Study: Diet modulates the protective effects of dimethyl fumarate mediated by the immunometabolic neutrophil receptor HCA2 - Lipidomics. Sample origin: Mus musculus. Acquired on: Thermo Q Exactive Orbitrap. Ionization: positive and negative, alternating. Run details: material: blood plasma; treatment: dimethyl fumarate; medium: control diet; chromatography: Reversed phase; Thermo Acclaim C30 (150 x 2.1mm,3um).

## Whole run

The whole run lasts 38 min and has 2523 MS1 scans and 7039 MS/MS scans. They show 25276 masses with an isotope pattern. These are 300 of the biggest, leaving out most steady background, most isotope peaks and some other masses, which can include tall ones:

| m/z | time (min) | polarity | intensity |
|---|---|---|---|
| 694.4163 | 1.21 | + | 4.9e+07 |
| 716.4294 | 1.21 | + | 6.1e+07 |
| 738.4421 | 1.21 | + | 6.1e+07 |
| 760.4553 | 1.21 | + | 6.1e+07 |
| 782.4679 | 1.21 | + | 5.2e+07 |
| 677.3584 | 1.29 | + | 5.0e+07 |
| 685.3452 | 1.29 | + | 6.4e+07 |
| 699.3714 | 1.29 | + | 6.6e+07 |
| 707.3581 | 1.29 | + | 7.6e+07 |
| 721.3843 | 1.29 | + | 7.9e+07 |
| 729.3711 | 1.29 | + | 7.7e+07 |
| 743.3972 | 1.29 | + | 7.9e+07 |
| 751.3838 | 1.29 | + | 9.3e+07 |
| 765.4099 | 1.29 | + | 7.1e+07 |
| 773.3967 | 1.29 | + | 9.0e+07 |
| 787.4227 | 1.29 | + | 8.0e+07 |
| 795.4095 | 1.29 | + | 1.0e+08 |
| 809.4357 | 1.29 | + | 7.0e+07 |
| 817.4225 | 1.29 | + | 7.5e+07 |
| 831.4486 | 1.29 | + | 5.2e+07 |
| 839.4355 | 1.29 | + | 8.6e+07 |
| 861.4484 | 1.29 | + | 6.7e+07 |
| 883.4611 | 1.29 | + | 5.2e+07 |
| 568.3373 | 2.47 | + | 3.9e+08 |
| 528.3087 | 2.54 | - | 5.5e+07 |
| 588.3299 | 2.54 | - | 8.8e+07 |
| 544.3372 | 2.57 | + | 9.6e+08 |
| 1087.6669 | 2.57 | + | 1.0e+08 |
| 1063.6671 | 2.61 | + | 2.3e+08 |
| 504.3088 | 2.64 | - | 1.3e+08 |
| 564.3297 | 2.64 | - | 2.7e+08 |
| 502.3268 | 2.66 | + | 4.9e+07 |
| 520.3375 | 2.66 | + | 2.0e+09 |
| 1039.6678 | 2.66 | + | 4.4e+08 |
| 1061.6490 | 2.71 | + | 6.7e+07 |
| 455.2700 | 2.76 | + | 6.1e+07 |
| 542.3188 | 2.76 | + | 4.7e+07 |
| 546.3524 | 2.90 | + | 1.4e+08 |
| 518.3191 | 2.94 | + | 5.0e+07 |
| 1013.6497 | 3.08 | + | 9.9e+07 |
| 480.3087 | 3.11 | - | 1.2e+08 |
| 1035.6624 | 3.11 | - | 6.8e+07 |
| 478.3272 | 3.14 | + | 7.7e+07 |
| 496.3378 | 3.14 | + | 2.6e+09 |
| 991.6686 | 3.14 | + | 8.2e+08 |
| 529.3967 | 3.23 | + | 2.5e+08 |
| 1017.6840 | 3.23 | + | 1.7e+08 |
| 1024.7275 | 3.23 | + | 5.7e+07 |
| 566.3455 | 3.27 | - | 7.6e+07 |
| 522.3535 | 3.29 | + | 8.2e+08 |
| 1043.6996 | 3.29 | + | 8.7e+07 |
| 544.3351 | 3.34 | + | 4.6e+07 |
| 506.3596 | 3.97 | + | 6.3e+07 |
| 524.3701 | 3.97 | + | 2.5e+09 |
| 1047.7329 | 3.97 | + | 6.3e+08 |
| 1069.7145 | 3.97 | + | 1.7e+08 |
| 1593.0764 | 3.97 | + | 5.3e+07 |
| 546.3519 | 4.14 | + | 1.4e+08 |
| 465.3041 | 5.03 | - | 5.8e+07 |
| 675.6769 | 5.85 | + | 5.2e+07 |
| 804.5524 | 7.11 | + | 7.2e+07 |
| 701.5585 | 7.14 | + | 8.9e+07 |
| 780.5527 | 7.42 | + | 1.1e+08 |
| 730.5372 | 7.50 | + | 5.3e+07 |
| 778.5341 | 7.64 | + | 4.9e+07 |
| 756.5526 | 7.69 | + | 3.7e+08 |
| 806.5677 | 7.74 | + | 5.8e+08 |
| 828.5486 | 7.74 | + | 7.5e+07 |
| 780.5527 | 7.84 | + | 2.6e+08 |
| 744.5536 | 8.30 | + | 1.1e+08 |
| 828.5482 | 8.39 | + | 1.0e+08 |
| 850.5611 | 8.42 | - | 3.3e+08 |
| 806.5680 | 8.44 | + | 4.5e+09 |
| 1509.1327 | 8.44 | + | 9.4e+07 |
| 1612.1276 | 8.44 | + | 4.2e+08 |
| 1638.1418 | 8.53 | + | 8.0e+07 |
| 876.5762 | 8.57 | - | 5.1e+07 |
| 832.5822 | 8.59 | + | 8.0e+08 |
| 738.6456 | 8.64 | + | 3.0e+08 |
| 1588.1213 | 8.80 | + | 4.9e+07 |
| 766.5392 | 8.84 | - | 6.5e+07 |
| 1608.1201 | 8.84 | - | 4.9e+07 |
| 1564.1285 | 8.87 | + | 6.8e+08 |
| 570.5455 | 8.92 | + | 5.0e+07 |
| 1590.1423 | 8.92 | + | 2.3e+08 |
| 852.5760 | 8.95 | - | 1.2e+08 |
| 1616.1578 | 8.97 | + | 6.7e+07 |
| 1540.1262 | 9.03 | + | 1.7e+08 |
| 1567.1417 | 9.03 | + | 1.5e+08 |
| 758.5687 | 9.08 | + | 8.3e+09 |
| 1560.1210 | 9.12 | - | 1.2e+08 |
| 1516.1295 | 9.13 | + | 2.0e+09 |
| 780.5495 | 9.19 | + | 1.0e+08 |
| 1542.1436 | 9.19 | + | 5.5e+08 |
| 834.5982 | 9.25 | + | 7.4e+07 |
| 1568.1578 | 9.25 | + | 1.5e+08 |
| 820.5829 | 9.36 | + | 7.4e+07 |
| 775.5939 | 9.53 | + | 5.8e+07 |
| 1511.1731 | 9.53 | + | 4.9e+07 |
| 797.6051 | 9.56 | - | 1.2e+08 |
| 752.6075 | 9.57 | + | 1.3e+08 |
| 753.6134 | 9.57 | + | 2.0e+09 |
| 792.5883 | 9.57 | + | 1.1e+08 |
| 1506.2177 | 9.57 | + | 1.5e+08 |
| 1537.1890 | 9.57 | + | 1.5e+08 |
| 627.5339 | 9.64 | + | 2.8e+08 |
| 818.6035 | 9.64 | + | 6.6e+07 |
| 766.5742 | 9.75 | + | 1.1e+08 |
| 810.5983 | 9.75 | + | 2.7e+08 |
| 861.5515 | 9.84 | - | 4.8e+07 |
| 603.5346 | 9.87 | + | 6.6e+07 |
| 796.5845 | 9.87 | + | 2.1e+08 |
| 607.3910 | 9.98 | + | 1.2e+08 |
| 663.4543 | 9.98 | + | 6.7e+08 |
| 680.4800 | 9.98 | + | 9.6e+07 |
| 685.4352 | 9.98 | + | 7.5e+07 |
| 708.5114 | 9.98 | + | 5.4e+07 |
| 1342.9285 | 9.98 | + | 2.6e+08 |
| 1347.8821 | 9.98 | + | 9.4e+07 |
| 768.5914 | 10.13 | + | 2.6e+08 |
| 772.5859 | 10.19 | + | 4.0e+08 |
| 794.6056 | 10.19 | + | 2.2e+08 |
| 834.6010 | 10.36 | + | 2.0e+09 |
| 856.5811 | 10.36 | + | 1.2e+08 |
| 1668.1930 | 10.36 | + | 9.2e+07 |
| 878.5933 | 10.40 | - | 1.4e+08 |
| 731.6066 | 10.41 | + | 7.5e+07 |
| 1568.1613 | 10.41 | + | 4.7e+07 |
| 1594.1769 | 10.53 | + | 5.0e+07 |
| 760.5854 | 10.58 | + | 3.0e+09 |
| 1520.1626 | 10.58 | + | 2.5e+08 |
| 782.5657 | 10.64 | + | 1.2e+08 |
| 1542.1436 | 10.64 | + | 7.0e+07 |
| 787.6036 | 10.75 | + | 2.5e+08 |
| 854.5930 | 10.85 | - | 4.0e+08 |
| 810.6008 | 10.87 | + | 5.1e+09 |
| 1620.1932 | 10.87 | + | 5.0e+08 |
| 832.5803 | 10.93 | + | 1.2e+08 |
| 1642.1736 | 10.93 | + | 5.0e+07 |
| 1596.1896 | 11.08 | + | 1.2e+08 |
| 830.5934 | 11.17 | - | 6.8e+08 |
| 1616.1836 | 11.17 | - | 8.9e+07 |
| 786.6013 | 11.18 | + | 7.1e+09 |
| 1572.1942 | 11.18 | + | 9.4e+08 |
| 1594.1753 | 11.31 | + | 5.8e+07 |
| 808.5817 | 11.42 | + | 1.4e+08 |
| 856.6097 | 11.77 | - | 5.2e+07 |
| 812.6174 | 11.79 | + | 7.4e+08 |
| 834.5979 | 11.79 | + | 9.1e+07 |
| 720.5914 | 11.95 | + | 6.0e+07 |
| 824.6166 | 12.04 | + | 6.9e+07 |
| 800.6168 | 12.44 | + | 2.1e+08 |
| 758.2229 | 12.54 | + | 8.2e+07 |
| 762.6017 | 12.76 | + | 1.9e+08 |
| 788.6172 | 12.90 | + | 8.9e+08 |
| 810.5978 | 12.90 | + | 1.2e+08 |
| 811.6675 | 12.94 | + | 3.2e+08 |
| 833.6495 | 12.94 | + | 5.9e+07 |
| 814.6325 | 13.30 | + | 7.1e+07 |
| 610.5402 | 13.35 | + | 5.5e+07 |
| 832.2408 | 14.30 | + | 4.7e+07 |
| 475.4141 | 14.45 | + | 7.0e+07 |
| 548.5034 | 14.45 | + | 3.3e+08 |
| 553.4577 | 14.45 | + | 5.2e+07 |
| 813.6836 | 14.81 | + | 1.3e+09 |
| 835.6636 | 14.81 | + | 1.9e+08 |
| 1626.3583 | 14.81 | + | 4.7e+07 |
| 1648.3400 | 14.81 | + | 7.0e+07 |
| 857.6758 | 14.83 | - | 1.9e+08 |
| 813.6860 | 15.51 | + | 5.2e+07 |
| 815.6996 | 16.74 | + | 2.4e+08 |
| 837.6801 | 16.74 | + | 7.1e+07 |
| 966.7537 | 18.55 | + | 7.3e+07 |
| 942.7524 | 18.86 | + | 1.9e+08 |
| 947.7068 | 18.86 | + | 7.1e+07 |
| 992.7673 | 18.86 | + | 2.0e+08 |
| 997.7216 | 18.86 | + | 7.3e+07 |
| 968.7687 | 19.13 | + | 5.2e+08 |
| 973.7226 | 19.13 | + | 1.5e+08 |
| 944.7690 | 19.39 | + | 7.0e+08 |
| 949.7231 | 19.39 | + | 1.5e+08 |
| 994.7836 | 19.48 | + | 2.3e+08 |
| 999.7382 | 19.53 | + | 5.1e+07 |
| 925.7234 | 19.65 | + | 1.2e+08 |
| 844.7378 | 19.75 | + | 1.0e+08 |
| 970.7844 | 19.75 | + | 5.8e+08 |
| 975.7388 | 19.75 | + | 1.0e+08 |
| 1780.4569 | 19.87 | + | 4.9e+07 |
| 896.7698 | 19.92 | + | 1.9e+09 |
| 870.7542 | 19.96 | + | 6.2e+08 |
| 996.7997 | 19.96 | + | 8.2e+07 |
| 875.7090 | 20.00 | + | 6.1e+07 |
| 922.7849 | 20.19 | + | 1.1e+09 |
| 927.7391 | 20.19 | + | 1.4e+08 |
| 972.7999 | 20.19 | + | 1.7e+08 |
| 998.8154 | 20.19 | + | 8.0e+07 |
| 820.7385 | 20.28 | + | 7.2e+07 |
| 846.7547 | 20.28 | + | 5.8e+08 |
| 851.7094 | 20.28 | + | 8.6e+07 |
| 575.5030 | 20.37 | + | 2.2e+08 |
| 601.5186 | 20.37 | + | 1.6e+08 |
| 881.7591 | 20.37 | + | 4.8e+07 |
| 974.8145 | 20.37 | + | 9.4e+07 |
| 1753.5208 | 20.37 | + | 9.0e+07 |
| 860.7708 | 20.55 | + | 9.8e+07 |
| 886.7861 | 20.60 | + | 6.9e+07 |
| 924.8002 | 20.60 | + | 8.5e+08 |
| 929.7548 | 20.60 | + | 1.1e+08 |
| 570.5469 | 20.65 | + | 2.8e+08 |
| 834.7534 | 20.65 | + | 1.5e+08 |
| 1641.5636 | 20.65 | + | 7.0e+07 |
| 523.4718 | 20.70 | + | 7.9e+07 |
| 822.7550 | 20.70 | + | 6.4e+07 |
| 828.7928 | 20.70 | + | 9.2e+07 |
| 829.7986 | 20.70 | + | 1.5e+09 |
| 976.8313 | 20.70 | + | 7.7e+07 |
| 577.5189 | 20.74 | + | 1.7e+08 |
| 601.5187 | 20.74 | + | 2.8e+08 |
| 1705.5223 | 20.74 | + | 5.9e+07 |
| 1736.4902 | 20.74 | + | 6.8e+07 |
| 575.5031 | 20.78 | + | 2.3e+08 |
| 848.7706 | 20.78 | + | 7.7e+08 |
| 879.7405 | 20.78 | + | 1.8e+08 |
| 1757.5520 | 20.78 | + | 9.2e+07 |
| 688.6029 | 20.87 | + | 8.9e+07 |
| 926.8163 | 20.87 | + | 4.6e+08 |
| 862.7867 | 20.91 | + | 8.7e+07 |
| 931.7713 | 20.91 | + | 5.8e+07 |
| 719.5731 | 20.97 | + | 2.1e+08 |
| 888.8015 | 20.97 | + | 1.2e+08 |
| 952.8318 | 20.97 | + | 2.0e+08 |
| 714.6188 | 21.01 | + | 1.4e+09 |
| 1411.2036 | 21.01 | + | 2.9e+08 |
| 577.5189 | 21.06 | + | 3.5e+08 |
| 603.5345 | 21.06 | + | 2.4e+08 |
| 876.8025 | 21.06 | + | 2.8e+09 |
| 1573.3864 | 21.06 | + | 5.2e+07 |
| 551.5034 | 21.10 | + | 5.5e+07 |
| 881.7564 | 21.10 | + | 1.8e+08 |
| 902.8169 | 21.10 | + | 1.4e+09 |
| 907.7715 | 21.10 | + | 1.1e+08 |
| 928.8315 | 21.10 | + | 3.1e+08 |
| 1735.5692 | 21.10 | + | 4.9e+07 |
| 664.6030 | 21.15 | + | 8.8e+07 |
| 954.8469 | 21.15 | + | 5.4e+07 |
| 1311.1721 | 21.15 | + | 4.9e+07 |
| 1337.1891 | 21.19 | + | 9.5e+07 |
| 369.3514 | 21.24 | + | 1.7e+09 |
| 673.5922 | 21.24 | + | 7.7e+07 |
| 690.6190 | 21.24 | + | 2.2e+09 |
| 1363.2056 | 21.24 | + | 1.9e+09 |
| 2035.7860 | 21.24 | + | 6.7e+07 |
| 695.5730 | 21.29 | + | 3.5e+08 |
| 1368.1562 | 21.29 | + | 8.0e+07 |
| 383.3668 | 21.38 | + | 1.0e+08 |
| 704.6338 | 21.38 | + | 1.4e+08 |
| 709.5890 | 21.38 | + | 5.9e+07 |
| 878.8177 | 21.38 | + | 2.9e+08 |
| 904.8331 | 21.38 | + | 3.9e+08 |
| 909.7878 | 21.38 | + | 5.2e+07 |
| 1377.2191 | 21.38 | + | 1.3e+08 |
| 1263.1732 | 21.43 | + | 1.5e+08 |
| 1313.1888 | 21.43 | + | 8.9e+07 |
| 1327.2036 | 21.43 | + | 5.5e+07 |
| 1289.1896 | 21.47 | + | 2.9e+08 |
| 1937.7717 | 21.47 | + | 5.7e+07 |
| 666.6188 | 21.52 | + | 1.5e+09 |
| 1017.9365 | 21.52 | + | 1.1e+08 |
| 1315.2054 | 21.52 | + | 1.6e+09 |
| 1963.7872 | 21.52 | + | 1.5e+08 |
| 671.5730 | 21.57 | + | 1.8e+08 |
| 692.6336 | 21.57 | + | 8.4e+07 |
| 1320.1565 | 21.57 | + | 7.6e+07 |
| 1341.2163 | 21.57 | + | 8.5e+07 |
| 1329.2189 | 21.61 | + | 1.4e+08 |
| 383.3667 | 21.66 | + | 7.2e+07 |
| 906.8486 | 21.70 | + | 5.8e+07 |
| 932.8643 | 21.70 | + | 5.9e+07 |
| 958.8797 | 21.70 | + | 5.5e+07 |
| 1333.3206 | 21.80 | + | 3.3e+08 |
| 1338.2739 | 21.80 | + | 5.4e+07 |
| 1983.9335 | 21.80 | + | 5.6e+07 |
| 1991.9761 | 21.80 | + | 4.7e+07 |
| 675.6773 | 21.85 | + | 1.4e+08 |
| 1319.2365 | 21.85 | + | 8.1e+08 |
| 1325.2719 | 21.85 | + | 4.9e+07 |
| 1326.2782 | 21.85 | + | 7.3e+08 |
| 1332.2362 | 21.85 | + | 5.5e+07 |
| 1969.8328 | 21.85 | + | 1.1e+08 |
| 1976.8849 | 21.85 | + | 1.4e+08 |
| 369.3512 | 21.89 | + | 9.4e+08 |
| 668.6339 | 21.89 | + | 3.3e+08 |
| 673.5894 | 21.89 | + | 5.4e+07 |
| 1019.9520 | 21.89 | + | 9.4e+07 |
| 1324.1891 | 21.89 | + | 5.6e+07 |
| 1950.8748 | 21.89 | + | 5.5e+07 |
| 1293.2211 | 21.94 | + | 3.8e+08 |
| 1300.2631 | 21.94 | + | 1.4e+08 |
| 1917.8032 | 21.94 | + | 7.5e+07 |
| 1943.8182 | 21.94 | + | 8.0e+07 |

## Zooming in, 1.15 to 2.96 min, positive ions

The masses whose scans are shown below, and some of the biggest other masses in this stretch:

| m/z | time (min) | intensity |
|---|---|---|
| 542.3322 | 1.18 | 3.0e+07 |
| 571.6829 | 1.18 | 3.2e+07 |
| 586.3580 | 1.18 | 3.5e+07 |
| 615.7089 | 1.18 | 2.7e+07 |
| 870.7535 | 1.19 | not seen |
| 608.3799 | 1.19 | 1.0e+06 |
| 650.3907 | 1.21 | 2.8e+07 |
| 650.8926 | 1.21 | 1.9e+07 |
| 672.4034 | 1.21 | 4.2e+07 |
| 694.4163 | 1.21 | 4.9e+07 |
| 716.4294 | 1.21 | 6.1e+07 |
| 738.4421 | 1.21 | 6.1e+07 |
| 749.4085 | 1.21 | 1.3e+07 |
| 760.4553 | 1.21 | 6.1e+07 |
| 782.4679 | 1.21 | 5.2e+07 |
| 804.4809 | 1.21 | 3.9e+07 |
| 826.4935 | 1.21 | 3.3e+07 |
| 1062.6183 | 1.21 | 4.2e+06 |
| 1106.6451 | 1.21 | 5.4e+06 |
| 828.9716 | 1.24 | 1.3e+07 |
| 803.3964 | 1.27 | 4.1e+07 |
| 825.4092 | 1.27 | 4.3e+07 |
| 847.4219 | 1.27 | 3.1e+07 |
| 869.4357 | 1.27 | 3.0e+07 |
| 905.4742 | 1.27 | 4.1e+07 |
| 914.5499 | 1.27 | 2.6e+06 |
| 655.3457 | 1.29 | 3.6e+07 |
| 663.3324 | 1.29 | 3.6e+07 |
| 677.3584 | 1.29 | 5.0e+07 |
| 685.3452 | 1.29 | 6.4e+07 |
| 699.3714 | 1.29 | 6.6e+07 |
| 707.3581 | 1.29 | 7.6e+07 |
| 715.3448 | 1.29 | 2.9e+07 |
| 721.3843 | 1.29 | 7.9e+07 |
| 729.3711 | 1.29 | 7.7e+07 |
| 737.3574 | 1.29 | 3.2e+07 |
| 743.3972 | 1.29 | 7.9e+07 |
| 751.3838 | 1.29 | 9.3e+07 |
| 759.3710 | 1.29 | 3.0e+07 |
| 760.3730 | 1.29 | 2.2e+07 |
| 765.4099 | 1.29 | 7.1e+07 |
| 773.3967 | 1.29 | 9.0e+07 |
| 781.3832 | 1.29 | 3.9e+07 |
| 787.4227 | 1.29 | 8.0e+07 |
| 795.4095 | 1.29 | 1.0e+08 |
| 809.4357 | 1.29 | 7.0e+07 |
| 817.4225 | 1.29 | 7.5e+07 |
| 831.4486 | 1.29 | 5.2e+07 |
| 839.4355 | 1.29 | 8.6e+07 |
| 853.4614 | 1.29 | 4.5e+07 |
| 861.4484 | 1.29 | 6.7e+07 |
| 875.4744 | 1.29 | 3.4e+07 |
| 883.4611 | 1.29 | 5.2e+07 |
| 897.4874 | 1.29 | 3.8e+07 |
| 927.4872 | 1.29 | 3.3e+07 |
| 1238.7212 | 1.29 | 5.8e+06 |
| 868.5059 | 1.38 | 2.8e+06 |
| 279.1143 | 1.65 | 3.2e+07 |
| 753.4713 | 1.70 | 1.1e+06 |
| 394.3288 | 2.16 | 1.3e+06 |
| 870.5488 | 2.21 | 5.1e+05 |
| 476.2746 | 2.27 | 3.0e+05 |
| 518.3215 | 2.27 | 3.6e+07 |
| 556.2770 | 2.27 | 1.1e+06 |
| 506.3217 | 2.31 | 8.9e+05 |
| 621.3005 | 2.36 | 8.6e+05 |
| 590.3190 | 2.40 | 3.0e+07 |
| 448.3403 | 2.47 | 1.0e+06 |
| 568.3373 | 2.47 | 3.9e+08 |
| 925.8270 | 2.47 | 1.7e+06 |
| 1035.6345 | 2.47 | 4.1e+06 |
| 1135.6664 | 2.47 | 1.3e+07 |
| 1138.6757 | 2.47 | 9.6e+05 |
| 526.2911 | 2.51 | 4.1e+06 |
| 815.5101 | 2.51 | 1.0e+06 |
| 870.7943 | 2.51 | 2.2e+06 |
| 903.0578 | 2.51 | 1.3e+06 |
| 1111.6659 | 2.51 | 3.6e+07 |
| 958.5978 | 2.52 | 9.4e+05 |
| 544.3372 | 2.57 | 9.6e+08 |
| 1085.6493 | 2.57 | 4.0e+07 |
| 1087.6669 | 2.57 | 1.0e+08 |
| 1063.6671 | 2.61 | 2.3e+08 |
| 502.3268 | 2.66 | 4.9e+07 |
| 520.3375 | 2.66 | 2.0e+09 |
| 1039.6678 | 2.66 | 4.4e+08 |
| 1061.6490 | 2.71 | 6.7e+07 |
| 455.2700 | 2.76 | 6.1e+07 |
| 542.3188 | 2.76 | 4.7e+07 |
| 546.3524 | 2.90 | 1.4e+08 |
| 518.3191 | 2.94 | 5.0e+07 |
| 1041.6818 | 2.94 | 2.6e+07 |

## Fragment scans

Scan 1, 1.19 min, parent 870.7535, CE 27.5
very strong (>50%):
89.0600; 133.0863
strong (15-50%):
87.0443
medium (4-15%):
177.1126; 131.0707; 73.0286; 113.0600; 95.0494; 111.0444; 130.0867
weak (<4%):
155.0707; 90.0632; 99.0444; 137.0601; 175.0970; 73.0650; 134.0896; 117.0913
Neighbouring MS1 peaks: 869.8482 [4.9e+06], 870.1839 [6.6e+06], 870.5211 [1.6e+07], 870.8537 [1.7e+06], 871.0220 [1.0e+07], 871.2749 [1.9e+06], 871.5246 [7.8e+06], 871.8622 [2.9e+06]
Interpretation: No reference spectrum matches. No formula scored well. Fragments with one fitting formula: 89.0600 C4H9O2+, 87.0443 C4H7O2+, 73.0286 C3H5O2+.

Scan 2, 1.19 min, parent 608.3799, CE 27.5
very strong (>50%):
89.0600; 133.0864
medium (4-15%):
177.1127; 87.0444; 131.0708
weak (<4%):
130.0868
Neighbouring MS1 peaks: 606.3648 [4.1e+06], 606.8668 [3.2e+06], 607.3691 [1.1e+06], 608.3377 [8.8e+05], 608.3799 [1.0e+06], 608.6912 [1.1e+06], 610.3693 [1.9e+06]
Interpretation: [M+NH4]+ of C26H54O14, probably HO-PEG13-OH, OCCOCCOCCOCCOCCOCCOCCOCCOCCOCCOCCOCCOCCO. Class: Organooxygen compounds. The spectrum may be mixed.
Peak formulas, by exact mass: 177.1127: C8H17O4+ (piece *CCOCCOCCOCCO); 133.0864: C6H13O3+ (piece *CCOCCOCCO); 131.0708: C6H11O3+; 89.0600: C4H9O2+ (piece *CCOCCO); 87.0444: C4H7O2+
Structure candidates for C26H54O14 [M+NH4]+, most likely first: HO-PEG13-OH, OCCOCCOCCOCCOCCOCCOCCOCCOCCOCCOCCOCCOCCO, p=0.80; other, p=0.20

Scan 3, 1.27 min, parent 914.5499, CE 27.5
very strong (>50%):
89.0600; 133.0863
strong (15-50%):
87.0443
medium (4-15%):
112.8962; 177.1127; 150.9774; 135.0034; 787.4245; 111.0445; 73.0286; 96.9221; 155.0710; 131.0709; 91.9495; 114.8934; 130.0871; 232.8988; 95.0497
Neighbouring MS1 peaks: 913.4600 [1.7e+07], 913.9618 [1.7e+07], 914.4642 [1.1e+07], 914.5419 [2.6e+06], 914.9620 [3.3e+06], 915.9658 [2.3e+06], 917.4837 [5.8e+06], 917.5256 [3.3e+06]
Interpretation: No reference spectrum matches. No formula scored well. Fragments with one fitting formula: 130.0871 C6H12NO2+, 89.0600 C4H9O2+, 87.0443 C4H7O2+, 73.0286 C3H5O2+. The spectrum may be mixed.

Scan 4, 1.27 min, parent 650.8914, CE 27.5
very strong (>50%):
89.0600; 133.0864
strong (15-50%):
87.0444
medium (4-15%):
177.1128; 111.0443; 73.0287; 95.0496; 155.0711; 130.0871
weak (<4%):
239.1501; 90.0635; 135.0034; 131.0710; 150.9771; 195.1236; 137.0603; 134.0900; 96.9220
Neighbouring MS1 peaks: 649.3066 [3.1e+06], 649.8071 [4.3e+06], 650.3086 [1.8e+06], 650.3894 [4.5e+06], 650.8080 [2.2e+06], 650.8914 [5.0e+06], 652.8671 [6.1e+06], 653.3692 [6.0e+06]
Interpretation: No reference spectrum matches. No formula scored well. Fragments with one fitting formula: 89.0600 C4H9O2+, 87.0444 C4H7O2+, 73.0287 C3H5O2+.

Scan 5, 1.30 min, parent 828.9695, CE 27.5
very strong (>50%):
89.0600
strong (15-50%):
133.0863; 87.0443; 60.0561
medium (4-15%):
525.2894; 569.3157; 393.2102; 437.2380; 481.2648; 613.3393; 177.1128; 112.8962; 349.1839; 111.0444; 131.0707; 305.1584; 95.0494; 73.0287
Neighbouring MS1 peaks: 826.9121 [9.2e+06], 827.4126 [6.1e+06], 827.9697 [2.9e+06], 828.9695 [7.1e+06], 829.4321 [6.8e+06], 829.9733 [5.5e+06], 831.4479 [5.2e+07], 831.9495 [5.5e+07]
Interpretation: Reads as multiply charged ion. Another ion of the same compound would help confirm this.

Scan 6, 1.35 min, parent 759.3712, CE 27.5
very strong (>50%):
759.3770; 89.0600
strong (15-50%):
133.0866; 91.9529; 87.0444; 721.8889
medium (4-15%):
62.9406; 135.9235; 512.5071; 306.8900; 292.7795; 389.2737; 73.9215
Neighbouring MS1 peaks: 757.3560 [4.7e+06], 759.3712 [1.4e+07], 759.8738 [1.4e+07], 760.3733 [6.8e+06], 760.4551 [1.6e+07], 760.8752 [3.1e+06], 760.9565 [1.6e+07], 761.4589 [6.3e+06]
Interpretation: Reads as multiply charged ion. Another ion of the same compound would help confirm this.

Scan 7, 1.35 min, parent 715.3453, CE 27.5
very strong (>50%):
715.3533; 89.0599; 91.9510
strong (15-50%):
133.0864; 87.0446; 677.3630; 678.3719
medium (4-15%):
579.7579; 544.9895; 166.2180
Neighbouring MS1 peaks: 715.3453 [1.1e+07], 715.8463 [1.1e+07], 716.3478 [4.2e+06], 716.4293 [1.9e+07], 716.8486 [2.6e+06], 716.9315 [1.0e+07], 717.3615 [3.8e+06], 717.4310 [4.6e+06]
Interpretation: Reads as multiply charged ion. Another ion of the same compound would help confirm this.

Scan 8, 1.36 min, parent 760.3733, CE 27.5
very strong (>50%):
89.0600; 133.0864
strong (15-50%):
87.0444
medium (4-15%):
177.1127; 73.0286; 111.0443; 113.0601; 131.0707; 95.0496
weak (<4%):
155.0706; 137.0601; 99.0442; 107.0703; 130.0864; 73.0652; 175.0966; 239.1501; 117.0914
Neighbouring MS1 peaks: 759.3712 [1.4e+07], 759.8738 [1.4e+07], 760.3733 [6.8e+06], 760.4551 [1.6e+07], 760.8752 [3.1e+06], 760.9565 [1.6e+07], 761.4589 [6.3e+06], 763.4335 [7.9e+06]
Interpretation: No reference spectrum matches. No formula scored well. Fragments with one fitting formula: 89.0600 C4H9O2+, 87.0444 C4H7O2+, 73.0286 C3H5O2+. The spectrum may be mixed.

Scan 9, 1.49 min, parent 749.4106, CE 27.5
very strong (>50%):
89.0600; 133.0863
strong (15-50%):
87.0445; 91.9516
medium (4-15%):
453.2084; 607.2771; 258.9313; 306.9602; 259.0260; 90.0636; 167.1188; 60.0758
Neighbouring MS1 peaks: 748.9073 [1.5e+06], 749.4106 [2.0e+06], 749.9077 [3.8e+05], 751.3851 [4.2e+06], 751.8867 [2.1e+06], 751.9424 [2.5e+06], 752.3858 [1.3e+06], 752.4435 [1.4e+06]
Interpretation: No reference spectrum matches. No formula scored well. Fragments with one fitting formula: 89.0600 C4H9O2+, 87.0445 C4H7O2+.

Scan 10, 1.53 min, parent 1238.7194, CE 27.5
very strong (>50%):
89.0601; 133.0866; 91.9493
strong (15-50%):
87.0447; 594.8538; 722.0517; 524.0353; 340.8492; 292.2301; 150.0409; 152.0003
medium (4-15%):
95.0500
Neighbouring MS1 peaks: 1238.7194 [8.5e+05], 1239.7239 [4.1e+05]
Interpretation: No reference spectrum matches. No formula scored well. Fragments with one fitting formula: 95.0500 C6H7O+, 89.0601 C4H9O2+, 87.0447 C4H7O2+.

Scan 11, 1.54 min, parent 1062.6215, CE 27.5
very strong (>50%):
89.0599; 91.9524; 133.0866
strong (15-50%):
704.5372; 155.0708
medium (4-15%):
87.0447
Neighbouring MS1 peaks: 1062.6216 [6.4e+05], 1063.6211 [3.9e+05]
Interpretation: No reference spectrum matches. No formula scored well. Fragments with one fitting formula: 89.0599 C4H9O2+, 87.0447 C4H7O2+.

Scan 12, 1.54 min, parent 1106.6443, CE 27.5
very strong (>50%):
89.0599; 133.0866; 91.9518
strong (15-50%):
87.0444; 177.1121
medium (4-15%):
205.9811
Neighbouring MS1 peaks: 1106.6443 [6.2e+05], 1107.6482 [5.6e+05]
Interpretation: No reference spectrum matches. No formula scored well. Fragments with one fitting formula: 89.0599 C4H9O2+, 87.0444 C4H7O2+.

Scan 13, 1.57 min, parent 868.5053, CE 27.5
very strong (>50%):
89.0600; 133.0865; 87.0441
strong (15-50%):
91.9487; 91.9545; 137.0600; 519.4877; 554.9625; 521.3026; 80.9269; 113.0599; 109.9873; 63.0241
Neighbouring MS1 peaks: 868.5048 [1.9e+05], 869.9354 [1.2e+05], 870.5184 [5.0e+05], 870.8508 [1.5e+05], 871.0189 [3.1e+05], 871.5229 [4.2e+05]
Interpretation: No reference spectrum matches. No formula scored well. Fragments with one fitting formula: 89.0600 C4H9O2+, 87.0441 C4H7O2+, 63.0241 C5H3+.

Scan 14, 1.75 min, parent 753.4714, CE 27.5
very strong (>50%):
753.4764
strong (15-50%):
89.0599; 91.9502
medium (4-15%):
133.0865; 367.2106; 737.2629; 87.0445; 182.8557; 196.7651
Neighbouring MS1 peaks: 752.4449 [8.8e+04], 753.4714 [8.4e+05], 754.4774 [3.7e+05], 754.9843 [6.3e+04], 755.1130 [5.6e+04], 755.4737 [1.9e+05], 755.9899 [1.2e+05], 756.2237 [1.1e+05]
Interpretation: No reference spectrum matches. No formula scored well. Fragments with one fitting formula: 89.0599 C4H9O2+, 87.0445 C4H7O2+.

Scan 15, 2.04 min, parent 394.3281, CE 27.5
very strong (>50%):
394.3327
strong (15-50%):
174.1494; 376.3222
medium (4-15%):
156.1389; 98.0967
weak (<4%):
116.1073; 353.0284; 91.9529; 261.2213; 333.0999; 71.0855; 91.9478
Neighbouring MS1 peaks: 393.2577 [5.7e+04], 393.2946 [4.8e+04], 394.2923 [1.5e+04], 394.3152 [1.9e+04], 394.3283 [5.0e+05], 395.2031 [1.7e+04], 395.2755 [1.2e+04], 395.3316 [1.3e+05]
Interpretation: Likely formula C24H43NO3 ([M+H]+, ion C24H44NO3+).
Peak formulas, by exact mass: 394.3327: C24H44NO3+ precursor; 376.3222: C24H42NO2+ (loss of H2O); 261.2213: C18H29O+; 174.1494: C9H20NO2+; 156.1389: C9H18NO+; 116.1073: C6H14NO+; 98.0967: C6H12N+; 71.0855: C5H11+

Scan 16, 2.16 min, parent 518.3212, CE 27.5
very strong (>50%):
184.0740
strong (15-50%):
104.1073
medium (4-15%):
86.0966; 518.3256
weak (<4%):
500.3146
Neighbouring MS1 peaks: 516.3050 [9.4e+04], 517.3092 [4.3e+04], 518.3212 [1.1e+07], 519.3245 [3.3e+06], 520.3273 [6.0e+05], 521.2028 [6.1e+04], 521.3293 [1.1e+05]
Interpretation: Fragments are those of a lysophosphatidylcholine. Mass fits LPC 18:3, C26H48NO7P, as [M+H]+. Double-bond position and branching are not determined.
Peak formulas, by exact mass: 518.3256: C26H49NO7P+ precursor; 184.0740: C5H15NO4P+; 104.1073: C5H14NO+; 86.0966: C5H12N+

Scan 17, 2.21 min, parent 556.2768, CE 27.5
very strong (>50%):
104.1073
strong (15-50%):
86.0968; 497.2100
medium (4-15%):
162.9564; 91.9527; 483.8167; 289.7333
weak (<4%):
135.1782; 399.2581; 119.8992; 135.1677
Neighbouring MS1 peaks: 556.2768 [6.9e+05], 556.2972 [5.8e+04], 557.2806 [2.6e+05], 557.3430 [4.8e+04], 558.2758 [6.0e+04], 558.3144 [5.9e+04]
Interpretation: Appears at about the same time as scan 16, and the two masses fit one molecule, C26H48NO7P, as [M+H]+ there and [M+K]+ here. Likely the lipid LPC 18:3 (C26H48NO7P, [M+K]+).
Peak formulas, by exact mass: 497.2100: C23H39KO7P+ (loss of C3H9N); 162.9564: C2H5KO4P+; 104.1073: C5H14NO+; 86.0968: C5H12N+

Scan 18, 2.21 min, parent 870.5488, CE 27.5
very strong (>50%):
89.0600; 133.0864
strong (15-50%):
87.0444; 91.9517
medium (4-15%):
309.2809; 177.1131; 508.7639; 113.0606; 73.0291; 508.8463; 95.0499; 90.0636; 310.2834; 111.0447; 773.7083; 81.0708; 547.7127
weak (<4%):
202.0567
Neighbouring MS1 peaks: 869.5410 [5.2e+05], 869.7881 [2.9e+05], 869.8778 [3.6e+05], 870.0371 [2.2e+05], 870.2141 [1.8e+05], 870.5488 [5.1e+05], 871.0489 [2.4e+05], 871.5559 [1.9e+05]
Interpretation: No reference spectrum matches. No formula scored well. Fragments with one fitting formula: 113.0606 C6H9O2+, 95.0499 C6H7O+, 89.0600 C4H9O2+, 87.0444 C4H7O2+, 73.0291 C3H5O2+. The spectrum may be mixed.

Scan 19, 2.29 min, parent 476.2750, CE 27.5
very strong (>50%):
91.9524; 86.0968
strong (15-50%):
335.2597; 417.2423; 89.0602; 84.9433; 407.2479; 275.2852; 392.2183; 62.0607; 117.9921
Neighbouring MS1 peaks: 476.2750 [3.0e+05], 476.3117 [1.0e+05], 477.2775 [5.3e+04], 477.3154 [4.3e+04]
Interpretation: Lipid: LPE 18:3 (C23H42NO7P, [M+H]+). Double-bond position and branching are not determined.
Peak formulas, by exact mass: 417.2423: C21H38O6P+ (loss of C2H5NO); 335.2597: C21H35O3+; 89.0602: C4H9O2+; 62.0607: C2H8NO+

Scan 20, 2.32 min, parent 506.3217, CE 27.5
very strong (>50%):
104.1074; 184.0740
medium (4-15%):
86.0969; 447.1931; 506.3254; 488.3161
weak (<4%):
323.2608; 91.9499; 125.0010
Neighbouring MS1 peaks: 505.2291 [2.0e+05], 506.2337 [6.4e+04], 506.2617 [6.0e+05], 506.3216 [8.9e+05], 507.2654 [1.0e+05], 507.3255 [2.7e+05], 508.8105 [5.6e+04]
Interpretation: Fragments are those of a lysophosphatidylcholine. Mass fits LPC 17:2, C25H48NO7P, as [M+H]+.
Peak formulas, by exact mass: 506.3254: C25H49NO7P+ precursor; 488.3161: C25H47NO6P+ (loss of H2O); 184.0740: C5H15NO4P+; 104.1074: C5H14NO+; 86.0969: C5H12N+

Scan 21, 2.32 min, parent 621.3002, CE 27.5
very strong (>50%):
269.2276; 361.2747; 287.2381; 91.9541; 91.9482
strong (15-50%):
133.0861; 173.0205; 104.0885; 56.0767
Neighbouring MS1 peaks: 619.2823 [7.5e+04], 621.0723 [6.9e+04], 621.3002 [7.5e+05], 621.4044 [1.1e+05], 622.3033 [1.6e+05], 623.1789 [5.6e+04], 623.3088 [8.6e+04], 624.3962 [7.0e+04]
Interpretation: Likely the lipid LPI 20:4 (C29H49O12P, [M+H]+). A better scan would help confirm this.
Peak formulas, by exact mass: 361.2747: C23H37O3+; 287.2381: C20H31O+; 269.2276: C20H29+; 173.0205: C3H10O6P+; 133.0861: C6H13O3+

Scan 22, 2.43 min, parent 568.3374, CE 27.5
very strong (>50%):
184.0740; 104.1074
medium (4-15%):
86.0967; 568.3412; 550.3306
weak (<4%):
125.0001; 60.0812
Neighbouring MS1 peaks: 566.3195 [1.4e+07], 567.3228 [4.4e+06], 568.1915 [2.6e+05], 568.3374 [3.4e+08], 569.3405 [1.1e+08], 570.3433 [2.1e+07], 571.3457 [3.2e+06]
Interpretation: Fragments are those of a lysophosphatidylcholine. Mass fits LPC 22:6, C30H50NO7P, as [M+H]+.
Peak formulas, by exact mass: 568.3412: C30H51NO7P+ precursor; 550.3306: C30H49NO6P+ (loss of H2O); 184.0740: C5H15NO4P+; 104.1074: C5H14NO+; 86.0967: C5H12N+

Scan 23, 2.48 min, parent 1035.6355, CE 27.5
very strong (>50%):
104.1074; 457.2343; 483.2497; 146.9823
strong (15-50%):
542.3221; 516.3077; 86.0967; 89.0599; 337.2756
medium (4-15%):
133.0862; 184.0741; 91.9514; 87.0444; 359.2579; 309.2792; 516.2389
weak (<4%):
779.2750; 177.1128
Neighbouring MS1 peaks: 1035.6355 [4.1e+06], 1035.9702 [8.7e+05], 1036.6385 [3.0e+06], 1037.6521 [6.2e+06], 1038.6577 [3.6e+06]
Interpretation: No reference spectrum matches. No formula scored well. Fragments with one fitting formula: 104.1074 C5H14NO+, 89.0599 C4H9O2+, 87.0444 C4H7O2+, 86.0967 C5H12N+.

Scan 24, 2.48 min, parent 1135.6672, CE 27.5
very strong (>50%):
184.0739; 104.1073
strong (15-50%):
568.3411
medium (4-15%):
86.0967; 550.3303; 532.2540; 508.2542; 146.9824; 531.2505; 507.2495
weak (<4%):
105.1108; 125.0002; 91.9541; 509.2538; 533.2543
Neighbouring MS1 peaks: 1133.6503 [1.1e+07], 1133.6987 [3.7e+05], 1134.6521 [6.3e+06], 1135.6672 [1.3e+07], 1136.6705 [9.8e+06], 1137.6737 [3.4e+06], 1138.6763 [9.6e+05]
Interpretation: Appears at about the same time as scan 22, and together they fit one molecule, C30H50NO7P, as [M+H]+ there and [2M+H]+ here. Likely the lipid LPC 22:6 (C30H50NO7P, [2M+H]+). Another ion of the same compound would help confirm this.
Peak formulas, by exact mass: 184.0739: C5H15NO4P+; 104.1073: C5H14NO+; 86.0967: C5H12N+

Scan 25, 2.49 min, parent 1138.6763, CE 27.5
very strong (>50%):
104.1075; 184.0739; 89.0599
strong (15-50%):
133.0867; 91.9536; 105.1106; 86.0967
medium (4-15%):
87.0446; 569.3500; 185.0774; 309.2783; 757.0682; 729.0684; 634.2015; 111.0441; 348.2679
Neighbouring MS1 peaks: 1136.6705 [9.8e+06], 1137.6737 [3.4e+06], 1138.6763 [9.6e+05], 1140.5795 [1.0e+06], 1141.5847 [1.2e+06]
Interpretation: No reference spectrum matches. No formula scored well. Fragments with one fitting formula: 104.1075 C5H14NO+, 89.0599 C4H9O2+, 87.0446 C4H7O2+, 86.0967 C5H12N+.

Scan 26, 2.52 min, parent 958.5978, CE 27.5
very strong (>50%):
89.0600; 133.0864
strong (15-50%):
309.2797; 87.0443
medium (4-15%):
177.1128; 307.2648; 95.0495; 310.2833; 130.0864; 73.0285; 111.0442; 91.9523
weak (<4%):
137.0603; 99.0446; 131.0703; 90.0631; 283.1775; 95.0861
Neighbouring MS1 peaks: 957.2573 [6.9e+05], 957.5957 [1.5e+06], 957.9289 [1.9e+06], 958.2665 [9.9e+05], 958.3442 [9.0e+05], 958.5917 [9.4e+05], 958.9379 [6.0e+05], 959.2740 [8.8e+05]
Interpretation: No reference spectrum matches. No formula scored well. Fragments with one fitting formula: 89.0600 C4H9O2+, 87.0443 C4H7O2+. The spectrum may be mixed.

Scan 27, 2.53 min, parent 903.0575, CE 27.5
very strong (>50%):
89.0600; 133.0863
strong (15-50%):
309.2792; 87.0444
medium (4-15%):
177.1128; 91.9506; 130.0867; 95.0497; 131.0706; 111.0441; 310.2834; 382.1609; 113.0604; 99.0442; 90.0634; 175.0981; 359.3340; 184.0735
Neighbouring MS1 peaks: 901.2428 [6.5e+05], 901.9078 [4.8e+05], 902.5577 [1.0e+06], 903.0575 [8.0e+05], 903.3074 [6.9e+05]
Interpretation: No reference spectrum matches. No formula scored well. Fragments with one fitting formula: 89.0600 C4H9O2+, 87.0444 C4H7O2+. The spectrum may be mixed.

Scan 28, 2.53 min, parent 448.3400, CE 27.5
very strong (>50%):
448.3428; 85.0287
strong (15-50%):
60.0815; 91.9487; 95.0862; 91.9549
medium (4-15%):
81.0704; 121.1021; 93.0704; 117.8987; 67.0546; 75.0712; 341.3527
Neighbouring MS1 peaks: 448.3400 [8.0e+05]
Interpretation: Ion formula C27H46NO4+; adduct and structure open. Class: Fatty Acyls.
Peak formulas, by exact mass: 448.3428: C27H46NO4+ precursor; 121.1021: C9H13+; 95.0862: C7H11+; 93.0704: C7H9+; 85.0287: C4H5O2+; 81.0704: C6H9+; 67.0546: C5H7+; 60.0815: C3H10N+

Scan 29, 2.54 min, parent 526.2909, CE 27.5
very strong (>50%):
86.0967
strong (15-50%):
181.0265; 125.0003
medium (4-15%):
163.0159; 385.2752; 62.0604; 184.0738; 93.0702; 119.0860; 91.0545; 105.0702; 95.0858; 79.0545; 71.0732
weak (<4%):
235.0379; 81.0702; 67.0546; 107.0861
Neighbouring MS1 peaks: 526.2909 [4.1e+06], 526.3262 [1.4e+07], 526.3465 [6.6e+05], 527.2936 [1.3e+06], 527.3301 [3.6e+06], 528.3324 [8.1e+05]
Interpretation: Ion formula C27H45NO7P+; adduct and structure open. Class: Glycerophospholipids.
Peak formulas, by exact mass: 385.2752: C25H37O3+; 184.0738: C5H15NO4P+; 181.0265: C5H10O5P+; 163.0159: C5H8O4P+; 125.0003: C2H6O4P+; 119.0860: C9H11+; 105.0702: C8H9+; 95.0858: C7H11+; 93.0702: C7H9+; 91.0545: C7H7+; 86.0967: C5H12N+; 79.0545: C6H7+; 62.0604: C2H8NO+

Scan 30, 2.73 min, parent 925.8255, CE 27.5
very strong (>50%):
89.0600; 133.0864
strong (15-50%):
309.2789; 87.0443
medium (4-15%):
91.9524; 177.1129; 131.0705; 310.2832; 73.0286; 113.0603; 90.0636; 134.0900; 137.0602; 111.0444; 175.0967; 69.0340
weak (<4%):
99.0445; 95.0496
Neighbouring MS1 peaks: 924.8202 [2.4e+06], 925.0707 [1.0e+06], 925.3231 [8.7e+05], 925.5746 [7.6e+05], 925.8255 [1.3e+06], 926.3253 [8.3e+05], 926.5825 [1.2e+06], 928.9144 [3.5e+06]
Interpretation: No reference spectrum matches. No formula scored well. Fragments with one fitting formula: 89.0600 C4H9O2+, 87.0443 C4H7O2+, 73.0286 C3H5O2+. The spectrum may be mixed.

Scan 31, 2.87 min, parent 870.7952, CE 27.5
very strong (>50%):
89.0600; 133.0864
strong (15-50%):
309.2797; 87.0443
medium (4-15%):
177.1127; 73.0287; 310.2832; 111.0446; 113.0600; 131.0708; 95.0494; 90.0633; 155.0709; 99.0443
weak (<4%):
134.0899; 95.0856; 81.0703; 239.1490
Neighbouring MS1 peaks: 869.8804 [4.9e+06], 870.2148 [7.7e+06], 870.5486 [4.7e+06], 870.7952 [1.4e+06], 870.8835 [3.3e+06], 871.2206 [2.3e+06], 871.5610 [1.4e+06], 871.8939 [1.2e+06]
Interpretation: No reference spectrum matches. No formula scored well. Fragments with one fitting formula: 89.0600 C4H9O2+, 87.0443 C4H7O2+, 73.0287 C3H5O2+. The spectrum may be mixed.

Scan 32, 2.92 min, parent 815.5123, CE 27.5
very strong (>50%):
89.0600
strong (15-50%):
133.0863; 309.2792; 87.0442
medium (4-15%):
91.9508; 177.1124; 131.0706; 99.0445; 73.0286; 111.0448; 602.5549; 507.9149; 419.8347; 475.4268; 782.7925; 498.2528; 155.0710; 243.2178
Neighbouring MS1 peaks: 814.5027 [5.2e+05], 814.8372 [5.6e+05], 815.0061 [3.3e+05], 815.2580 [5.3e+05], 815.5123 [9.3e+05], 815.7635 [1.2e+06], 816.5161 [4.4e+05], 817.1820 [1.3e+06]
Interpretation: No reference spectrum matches. No formula scored well. Fragments with one fitting formula: 111.0448 C6H7O2+, 89.0600 C4H9O2+, 87.0442 C4H7O2+, 73.0286 C3H5O2+. The spectrum may be mixed.

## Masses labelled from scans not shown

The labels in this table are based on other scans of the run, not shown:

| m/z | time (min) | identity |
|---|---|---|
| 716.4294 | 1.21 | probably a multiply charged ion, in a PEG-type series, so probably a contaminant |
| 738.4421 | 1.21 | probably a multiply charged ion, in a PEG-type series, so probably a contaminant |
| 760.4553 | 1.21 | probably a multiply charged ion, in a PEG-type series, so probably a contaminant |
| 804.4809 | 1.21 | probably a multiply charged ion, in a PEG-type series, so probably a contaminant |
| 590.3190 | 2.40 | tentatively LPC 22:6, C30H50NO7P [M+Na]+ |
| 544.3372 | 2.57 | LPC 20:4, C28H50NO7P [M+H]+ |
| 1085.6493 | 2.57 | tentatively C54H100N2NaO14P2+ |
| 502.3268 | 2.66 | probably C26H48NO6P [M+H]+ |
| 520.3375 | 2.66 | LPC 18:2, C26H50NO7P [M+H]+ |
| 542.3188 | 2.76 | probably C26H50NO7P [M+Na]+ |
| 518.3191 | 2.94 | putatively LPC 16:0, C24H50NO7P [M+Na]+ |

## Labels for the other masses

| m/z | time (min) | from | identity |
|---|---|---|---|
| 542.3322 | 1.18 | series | probably a PEG-type polymer or detergent, one of a series 44.026 Da apart in neutral mass |
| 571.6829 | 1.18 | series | probably a PEG-type polymer or detergent, one of a series 44.026 Da apart in neutral mass |
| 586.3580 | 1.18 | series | probably a PEG-type polymer or detergent, one of a series 44.026 Da apart in neutral mass |
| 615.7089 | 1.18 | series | probably a PEG-type polymer or detergent, one of a series 44.026 Da apart in neutral mass |
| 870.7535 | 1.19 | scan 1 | unassigned |
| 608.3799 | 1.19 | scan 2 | likely HO-PEG13-OH, C26H54O14 [M+NH4]+ (the spectrum may be mixed), usually a lab contaminant |
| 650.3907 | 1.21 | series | probably a PEG-type polymer or detergent, one of a series 44.026 Da apart in neutral mass |
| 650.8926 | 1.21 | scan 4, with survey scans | probably an isotope peak of 650.3907 |
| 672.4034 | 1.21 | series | probably a PEG-type polymer or detergent, one of a series 44.026 Da apart in neutral mass |
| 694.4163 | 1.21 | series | probably a PEG-type polymer or detergent, one of a series 44.026 Da apart in neutral mass |
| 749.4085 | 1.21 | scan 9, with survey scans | probably an isotope peak of 748.9067 |
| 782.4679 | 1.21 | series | probably a PEG-type polymer or detergent, one of a series 44.026 Da apart in neutral mass |
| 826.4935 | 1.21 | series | probably a PEG-type polymer or detergent, one of a series 44.026 Da apart in neutral mass |
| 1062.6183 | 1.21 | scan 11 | unassigned |
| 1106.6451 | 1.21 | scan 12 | unassigned |
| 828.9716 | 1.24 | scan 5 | probably a multiply charged ion, in a PEG-type series, so probably a contaminant |
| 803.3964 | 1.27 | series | probably a PEG-type polymer or detergent, one of a series 44.026 Da apart in neutral mass |
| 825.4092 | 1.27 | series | probably a PEG-type polymer or detergent, one of a series 44.026 Da apart in neutral mass |
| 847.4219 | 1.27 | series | probably a PEG-type polymer or detergent, one of a series 44.026 Da apart in neutral mass |
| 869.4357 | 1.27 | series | probably a PEG-type polymer or detergent, one of a series 44.026 Da apart in neutral mass |
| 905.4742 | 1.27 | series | probably a PEG-type polymer or detergent, one of a series 44.026 Da apart in neutral mass |
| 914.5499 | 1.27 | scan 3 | unassigned |
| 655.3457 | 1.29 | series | probably a PEG-type polymer or detergent, one of a series 44.026 Da apart in neutral mass |
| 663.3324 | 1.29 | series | probably a PEG-type polymer or detergent, one of a series 44.026 Da apart in neutral mass |
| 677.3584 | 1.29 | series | probably a PEG-type polymer or detergent, one of a series 44.026 Da apart in neutral mass |
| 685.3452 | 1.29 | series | probably a PEG-type polymer or detergent, one of a series 44.026 Da apart in neutral mass |
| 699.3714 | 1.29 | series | probably a PEG-type polymer or detergent, one of a series 44.026 Da apart in neutral mass |
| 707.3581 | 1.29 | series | probably a PEG-type polymer or detergent, one of a series 44.026 Da apart in neutral mass |
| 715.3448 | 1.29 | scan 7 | probably a multiply charged ion, in a PEG-type series, so probably a contaminant |
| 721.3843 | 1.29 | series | probably a PEG-type polymer or detergent, one of a series 44.026 Da apart in neutral mass |
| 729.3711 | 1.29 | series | probably a PEG-type polymer or detergent, one of a series 44.026 Da apart in neutral mass |
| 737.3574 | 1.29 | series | probably a PEG-type polymer or detergent, one of a series 44.026 Da apart in neutral mass |
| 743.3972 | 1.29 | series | probably a PEG-type polymer or detergent, one of a series 44.026 Da apart in neutral mass |
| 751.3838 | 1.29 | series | probably a PEG-type polymer or detergent, one of a series 44.026 Da apart in neutral mass |
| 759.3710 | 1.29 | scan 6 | probably a multiply charged ion, in a PEG-type series, so probably a contaminant |
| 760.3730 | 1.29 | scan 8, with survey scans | probably an isotope peak of 759.3710 |
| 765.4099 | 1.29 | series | probably a PEG-type polymer or detergent, one of a series 44.026 Da apart in neutral mass |
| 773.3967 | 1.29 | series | probably a PEG-type polymer or detergent, one of a series 44.026 Da apart in neutral mass |
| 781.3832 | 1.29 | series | probably a PEG-type polymer or detergent, one of a series 44.026 Da apart in neutral mass |
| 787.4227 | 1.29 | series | probably a PEG-type polymer or detergent, one of a series 44.026 Da apart in neutral mass |
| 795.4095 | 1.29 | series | probably a PEG-type polymer or detergent, one of a series 44.026 Da apart in neutral mass |
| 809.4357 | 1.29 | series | probably a PEG-type polymer or detergent, one of a series 44.026 Da apart in neutral mass |
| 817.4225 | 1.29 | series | probably a PEG-type polymer or detergent, one of a series 44.026 Da apart in neutral mass |
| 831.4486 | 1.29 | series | probably a PEG-type polymer or detergent, one of a series 44.026 Da apart in neutral mass |
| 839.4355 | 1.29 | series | probably a PEG-type polymer or detergent, one of a series 44.026 Da apart in neutral mass |
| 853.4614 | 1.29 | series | probably a PEG-type polymer or detergent, one of a series 44.026 Da apart in neutral mass |
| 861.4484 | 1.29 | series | probably a PEG-type polymer or detergent, one of a series 44.026 Da apart in neutral mass |
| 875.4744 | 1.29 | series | probably a PEG-type polymer or detergent, one of a series 44.026 Da apart in neutral mass |
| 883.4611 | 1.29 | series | probably a PEG-type polymer or detergent, one of a series 44.026 Da apart in neutral mass |
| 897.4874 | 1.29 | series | probably a PEG-type polymer or detergent, one of a series 44.026 Da apart in neutral mass |
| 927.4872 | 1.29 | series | probably a PEG-type polymer or detergent, one of a series 44.026 Da apart in neutral mass |
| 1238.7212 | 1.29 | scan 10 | unassigned |
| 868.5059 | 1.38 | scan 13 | unassigned |
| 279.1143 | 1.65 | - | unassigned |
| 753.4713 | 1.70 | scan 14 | unassigned |
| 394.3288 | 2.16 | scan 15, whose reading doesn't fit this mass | unassigned |
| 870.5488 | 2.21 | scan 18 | unassigned |
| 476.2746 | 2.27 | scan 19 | LPE 18:3, C23H42NO7P [M+H]+ |
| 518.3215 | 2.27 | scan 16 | LPC 18:3, C26H48NO7P [M+H]+ |
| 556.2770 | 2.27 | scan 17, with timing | probably [M+K]+ of the molecule that gives 518.3215 (LPC 18:3) |
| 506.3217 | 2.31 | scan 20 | LPC 17:2, C25H48NO7P [M+H]+ |
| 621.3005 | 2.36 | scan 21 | likely LPI 20:4, C29H49O12P [M+H]+ |
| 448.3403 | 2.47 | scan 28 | C27H46NO4+ |
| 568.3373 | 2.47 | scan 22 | LPC 22:6, C30H50NO7P [M+H]+ |
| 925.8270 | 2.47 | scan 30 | unassigned |
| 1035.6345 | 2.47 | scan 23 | unassigned |
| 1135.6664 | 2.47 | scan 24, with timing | probably [2M+H]+ of the molecule that gives 568.3373 (LPC 22:6) |
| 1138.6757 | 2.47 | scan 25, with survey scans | probably an isotope peak of 1135.6664 |
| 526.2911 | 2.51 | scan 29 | C27H45NO7P+ |
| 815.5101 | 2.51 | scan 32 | unassigned |
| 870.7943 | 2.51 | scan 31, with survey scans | probably an isotope peak of 870.2896 |
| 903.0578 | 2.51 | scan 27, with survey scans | probably an isotope peak of 902.5560 |
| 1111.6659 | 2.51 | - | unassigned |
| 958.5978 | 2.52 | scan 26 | unassigned |
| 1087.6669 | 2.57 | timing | probably [2M+H]+ of the molecule that gives 544.3372 (LPC 20:4) |
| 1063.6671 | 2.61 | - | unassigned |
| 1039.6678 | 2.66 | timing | probably [2M+H]+ of the molecule that gives 520.3375 (LPC 18:2) |
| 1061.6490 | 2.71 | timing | probably [2M+Na]+ of the molecule that gives 520.3375 (LPC 18:2) |
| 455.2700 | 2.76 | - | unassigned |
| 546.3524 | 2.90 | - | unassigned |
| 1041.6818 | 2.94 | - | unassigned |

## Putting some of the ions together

- At 2.27 min, 2 masses probably come from one molecule, LPC 18:3 (C26H48NO7P): 518.3215 [M+H]+ and 556.2770 [M+K]+.
- At 2.47 min, 2 masses probably come from one molecule, LPC 22:6 (C30H50NO7P): 568.3373 [M+H]+ and 1135.6664 [2M+H]+.
- At 2.57 min, 2 masses probably come from one molecule, LPC 20:4 (C28H50NO7P): 544.3372 [M+H]+ and 1087.6669 [2M+H]+.
- At 2.66 min, 3 masses probably come from one molecule, LPC 18:2 (C26H50NO7P): 520.3375 [M+H]+, 1039.6678 [2M+H]+ and 1061.6490 [2M+Na]+.